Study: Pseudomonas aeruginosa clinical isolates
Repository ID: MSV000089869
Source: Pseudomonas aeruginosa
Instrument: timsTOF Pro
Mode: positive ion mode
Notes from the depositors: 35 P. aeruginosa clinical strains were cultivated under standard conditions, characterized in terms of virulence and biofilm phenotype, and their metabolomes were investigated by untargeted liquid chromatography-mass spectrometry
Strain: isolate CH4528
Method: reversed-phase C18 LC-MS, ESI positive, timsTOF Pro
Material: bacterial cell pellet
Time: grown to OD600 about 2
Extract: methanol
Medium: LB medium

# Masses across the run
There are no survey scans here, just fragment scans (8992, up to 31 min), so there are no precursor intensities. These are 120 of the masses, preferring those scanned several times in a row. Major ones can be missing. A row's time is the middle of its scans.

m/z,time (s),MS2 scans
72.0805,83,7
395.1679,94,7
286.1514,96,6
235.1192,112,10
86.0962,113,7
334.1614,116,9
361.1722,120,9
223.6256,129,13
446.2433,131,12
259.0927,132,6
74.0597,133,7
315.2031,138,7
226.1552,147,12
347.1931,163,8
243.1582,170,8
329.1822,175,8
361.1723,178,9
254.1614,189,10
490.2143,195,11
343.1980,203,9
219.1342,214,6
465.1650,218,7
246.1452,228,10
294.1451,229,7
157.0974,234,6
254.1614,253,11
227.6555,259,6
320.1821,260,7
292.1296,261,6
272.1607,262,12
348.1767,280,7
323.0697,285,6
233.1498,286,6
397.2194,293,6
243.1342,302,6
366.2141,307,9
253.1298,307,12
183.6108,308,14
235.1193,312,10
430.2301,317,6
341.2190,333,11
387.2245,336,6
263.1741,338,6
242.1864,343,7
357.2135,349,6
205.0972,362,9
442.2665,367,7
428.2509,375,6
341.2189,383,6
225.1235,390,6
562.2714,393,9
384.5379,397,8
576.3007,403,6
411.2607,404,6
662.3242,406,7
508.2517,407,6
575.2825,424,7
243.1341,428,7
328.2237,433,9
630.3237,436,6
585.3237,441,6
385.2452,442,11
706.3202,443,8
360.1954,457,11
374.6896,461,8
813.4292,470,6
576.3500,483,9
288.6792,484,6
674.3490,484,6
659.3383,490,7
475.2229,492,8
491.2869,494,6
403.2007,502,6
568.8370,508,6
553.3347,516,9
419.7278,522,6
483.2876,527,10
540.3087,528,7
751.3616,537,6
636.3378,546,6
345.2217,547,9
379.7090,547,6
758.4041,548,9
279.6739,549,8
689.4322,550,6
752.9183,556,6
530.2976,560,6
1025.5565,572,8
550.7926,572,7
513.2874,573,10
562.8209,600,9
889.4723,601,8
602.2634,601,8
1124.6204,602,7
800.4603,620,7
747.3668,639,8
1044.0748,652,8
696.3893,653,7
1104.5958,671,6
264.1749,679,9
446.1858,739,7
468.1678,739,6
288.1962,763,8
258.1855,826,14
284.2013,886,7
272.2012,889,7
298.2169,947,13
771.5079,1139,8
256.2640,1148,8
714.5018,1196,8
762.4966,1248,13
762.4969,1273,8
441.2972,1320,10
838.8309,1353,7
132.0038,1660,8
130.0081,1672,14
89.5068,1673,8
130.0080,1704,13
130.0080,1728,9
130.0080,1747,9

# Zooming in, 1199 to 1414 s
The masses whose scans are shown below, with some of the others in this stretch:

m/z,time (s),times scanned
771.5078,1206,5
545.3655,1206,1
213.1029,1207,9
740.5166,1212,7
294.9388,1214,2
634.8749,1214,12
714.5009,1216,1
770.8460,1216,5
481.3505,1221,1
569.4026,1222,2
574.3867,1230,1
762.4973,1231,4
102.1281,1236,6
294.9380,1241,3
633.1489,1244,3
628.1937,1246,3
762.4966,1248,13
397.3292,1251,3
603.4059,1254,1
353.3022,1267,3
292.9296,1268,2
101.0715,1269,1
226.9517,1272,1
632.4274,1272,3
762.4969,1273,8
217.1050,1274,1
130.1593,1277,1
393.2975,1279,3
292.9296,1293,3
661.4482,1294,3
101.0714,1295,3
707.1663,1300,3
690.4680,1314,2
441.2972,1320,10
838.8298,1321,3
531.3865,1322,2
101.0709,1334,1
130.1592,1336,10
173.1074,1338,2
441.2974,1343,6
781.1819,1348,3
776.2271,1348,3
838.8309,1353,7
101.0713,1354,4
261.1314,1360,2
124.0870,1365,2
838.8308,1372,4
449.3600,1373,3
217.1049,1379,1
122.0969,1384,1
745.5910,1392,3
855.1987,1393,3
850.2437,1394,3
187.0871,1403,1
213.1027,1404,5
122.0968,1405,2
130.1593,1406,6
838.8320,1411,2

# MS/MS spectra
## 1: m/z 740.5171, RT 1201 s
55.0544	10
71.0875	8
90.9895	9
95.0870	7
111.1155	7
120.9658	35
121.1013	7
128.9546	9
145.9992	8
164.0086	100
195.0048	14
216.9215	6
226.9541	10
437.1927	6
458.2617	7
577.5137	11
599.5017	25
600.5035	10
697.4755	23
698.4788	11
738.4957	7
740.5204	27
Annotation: Tentative composition C39H76NNaO8P+. A better scan would help confirm this.
Peak assignments: m/z 55.0544 C4H7+; m/z 121.1013 C9H13+; m/z 164.0086 C2H8NNaO4P+; m/z 599.5017 C37H68NaO4+; m/z 740.5204 precursor

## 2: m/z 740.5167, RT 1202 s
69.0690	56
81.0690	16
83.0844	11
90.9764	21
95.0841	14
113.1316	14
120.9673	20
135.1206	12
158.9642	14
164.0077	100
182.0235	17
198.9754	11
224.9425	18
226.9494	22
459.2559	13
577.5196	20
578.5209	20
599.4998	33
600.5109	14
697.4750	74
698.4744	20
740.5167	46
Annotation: Neutral losses: C2H8NO4P to 599.4998. No formula scored well. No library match.

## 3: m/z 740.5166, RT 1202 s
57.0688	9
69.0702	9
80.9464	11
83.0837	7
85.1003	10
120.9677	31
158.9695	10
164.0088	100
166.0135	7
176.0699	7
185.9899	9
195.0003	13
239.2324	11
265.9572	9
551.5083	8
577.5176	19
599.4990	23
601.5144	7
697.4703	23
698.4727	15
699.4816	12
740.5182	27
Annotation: Neutral losses: C2H8NO4P to 599.4990. Low-mass fragments fit 69.0702 C5H9+. No formula scored well. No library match.

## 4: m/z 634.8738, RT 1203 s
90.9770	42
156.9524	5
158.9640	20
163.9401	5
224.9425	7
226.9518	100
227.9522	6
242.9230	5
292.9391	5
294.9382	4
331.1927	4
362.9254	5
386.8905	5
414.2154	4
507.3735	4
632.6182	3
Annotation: Reads as salt cluster ion.

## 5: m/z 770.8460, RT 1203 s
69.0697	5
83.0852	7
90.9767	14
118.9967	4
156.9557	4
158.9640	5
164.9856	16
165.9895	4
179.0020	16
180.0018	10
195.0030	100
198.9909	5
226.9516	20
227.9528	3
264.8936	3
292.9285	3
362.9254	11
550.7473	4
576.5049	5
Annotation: Low-mass fragments fit 83.0852 C6H11+, 69.0697 C5H9+. No formula scored well. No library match.

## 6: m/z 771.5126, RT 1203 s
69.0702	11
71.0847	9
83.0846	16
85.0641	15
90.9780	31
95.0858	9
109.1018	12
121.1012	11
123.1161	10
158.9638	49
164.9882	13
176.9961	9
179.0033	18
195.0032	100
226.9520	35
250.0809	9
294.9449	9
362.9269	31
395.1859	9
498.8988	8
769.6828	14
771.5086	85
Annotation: Low-mass fragments fit 121.1012 C9H13+, 109.1018 C8H13+, 95.0858 C7H11+, 69.0702 C5H9+. No formula scored well. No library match.

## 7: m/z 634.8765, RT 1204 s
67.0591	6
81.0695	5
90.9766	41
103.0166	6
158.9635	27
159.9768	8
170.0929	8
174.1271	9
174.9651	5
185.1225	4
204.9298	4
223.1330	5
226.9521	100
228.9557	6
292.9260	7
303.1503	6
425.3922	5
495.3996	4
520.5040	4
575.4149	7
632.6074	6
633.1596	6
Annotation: Reads as salt cluster ion. A better scan would help confirm this.

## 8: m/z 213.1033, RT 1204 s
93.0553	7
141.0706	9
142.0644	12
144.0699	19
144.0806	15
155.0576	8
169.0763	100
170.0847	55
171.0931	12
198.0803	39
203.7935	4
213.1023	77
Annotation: Ion C13H13N2O+, likely [M+H]+ of C13H12N2O; structure open. A better scan would help confirm this.
Peak assignments: m/z 141.0706 C11H9+ (loss of C2H4N2O); m/z 142.0644 C10H8N+ (loss of C3H5NO); m/z 144.0806 C10H10N+ (loss of C3H3NO); m/z 169.0763 C11H9N2+ (loss of C2H4O); m/z 170.0847 C11H10N2+•; m/z 213.1023 precursor
Possible structures for C13H12N2O [M+H]+ (probability): Harmine, COc1ccc2c(c1)[nH]c1c(C)nccc12 (28%); 6-Methoxyharman, COc1ccc2[nH]c3c(C)nccc3c2c1 (10%); 7-methoxy-1-methyl-2H-pyrido[3,4-b]indole, COc1ccc2c3cc[nH]c(C)c-3nc2c1 (3%); something else (59%)

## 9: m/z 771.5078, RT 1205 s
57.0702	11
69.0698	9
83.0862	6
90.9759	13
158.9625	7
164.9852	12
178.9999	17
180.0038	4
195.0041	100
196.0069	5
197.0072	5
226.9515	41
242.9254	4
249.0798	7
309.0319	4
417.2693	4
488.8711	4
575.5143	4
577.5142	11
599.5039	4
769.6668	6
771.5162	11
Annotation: Low-mass fragments fit 83.0862 C6H11+, 69.0698 C5H9+, 57.0702 C4H9+. No formula scored well. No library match.

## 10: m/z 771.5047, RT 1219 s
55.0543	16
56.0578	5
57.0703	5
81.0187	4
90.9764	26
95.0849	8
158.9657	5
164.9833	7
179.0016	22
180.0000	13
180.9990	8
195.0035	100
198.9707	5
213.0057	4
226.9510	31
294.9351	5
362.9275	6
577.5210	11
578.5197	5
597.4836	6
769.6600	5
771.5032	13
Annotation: Low-mass fragments fit 57.0703 C4H9+, 55.0543 C4H7+. No formula scored well. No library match.

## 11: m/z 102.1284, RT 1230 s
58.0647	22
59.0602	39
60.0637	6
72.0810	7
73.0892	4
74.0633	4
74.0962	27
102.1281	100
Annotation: Neutral losses: C2H4 to 74.0962. Low-mass fragments fit 74.0962 C4H12N+, 72.0810 C4H10N+, 58.0647 C3H8N+. No formula scored well. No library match.

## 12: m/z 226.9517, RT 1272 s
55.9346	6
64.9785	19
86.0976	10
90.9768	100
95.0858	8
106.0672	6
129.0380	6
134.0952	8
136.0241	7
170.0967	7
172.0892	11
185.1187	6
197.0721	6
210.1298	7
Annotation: No formula scored well. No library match.

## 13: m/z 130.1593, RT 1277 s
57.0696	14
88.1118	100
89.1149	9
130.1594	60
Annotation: The ion is C8H20N+. Class: Organonitrogen compounds.
Peak assignments: m/z 57.0696 C4H9+ (loss of C4H11N); m/z 88.1118 C5H14N+ (loss of C3H6); m/z 130.1594 precursor

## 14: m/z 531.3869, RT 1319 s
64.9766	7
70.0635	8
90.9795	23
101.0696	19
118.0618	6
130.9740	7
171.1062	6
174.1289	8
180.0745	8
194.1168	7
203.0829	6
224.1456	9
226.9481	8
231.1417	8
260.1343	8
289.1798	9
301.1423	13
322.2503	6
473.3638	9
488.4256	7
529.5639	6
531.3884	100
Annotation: No formula scored well. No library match.

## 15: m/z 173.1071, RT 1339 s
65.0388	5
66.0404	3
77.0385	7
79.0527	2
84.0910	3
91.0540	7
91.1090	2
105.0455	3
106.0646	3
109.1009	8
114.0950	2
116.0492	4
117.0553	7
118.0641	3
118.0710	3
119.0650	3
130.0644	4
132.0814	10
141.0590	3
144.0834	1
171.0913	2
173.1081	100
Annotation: Tentative composition C11H13N2+.

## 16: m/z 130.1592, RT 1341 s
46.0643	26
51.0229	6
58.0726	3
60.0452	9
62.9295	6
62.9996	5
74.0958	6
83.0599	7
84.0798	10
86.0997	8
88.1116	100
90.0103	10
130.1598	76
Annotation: The ion is C8H20N+. Class: Organonitrogen compounds.
Peak assignments: m/z 46.0643 C2H8N+ (loss of C6H12); m/z 74.0958 C4H12N+ (loss of C4H8); m/z 88.1116 C5H14N+ (loss of C3H6); m/z 130.1598 precursor

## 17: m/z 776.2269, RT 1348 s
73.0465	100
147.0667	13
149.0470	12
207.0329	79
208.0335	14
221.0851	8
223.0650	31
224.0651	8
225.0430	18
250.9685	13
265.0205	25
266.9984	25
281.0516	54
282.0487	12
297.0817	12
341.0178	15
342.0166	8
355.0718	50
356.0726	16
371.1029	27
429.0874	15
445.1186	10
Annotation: Low-mass fragments fit 147.0667 C7H7N4+. No formula scored well. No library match.

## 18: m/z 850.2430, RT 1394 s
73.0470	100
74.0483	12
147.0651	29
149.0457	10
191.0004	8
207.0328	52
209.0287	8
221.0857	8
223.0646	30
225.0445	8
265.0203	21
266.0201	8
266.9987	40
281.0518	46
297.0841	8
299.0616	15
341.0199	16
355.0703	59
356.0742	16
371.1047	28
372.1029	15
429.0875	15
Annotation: Low-mass fragments fit 149.0457 C6H5N4O+. No formula scored well. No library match.

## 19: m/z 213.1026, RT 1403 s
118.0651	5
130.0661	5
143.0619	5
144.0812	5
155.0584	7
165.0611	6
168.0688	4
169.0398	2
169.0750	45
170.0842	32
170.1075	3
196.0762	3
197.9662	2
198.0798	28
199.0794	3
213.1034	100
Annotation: Putatively Harmine (C13H12N2O, [M+H]+): COc1ccc2c(c1)[nH]c1c(C)nccc12. Belongs to Alkaloids and derivatives / Harmala alkaloids.
Peak assignments: m/z 118.0651 C8H8N+ (loss of C5H5NO); m/z 144.0812 C10H10N+ (loss of C3H3NO); m/z 170.0842 C11H10N2+•; m/z 198.0798 C12H10N2O+•; m/z 213.1034 precursor

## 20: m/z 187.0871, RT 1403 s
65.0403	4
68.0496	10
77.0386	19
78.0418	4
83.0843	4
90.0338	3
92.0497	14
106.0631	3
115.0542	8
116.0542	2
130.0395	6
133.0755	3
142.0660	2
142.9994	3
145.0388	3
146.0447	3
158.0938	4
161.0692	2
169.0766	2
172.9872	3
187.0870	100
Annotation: Ion C11H11N2O+, likely [M+H]+ of C11H10N2O; structure open.
Peak assignments: m/z 68.0496 C4H6N+; m/z 77.0386 C6H5+; m/z 90.0338 C6H4N+ (loss of C5H7NO); m/z 92.0497 C6H6N+ (loss of C5H5NO); m/z 115.0542 C9H7+ (loss of C2H4N2O); m/z 133.0755 C8H9N2+ (loss of C3H2O); m/z 142.0660 C10H8N+ (loss of CH3NO); m/z 145.0388 C8H5N2O+ (loss of C3H6); m/z 169.0766 C11H9N2+ (loss of H2O); m/z 187.0870 precursor
Possible structures for C11H10N2O [M+H]+ (probability): Deoxyvasicinone, O=c1c2ccccc2nc2n1CCC2 (29%); something else (71%)

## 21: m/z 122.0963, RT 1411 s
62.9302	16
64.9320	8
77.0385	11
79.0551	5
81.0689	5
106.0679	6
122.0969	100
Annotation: The ion is C8H12N+.

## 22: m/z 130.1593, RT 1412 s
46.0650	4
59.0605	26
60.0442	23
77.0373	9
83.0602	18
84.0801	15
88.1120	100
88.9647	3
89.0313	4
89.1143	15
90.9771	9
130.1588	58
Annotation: The ion is C8H20N+. Class: Organonitrogen compounds.
Peak assignments: m/z 88.1120 C5H14N+ (loss of C3H6); m/z 130.1588 precursor

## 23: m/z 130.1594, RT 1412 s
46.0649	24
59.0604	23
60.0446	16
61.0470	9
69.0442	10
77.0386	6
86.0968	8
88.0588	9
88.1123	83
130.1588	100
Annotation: The ion is C8H20N+. Class: Organonitrogen compounds.
Peak assignments: m/z 46.0649 C2H8N+ (loss of C6H12); m/z 86.0968 C5H12N+ (loss of C3H8); m/z 88.1123 C5H14N+ (loss of C3H6); m/z 130.1588 precursor

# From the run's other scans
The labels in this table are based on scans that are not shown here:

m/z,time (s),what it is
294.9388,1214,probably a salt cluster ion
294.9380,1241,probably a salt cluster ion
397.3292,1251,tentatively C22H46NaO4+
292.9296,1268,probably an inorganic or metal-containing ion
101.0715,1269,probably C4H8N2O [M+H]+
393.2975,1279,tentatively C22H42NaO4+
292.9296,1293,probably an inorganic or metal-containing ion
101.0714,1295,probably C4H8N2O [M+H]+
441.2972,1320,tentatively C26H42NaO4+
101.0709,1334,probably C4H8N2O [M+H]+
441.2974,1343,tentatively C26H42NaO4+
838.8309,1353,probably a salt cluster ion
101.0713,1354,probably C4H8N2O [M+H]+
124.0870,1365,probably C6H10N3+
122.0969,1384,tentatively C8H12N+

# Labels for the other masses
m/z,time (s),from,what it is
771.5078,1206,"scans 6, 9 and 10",unlabelled
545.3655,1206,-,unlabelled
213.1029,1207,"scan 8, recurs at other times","probably C13H12N2O [M+H]+ (perhaps background, or a peak's tail)"
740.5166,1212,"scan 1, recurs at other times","tentatively C39H76NNaO8P+ (perhaps background, or a peak's tail)"
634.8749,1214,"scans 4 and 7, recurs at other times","probably a salt cluster ion (perhaps background, or a peak's tail)"
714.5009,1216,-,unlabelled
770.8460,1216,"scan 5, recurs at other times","unlabelled (perhaps background, or a peak's tail)"
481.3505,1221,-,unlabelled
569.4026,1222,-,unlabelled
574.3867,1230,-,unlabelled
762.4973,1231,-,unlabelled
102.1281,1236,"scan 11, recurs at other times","unlabelled (perhaps background, or a peak's tail)"
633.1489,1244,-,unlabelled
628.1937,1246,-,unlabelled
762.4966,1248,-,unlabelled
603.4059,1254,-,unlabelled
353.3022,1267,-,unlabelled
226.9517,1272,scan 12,unlabelled
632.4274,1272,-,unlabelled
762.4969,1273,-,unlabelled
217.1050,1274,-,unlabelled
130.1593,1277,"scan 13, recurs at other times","C8H20N+ (perhaps background, or a peak's tail)"
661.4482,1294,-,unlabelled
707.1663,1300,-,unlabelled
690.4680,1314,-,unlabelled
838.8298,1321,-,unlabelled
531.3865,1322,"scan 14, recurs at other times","unlabelled (perhaps background, or a peak's tail)"
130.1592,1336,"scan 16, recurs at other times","C8H20N+ (perhaps background, or a peak's tail)"
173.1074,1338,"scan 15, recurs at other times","tentatively C11H13N2+ (perhaps background, or a peak's tail)"
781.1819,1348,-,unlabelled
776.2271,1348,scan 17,unlabelled
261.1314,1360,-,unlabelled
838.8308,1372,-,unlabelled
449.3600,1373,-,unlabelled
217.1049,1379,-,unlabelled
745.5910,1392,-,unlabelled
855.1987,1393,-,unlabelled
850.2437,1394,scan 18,unlabelled
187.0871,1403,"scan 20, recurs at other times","probably C11H10N2O [M+H]+ (perhaps background, or a peak's tail)"
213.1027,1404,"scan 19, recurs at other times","putatively Harmine, C13H12N2O [M+H]+ (perhaps background, or a peak's tail)"
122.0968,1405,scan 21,probably C8H12N+
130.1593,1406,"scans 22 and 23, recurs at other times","C8H20N+ (perhaps background, or a peak's tail)"
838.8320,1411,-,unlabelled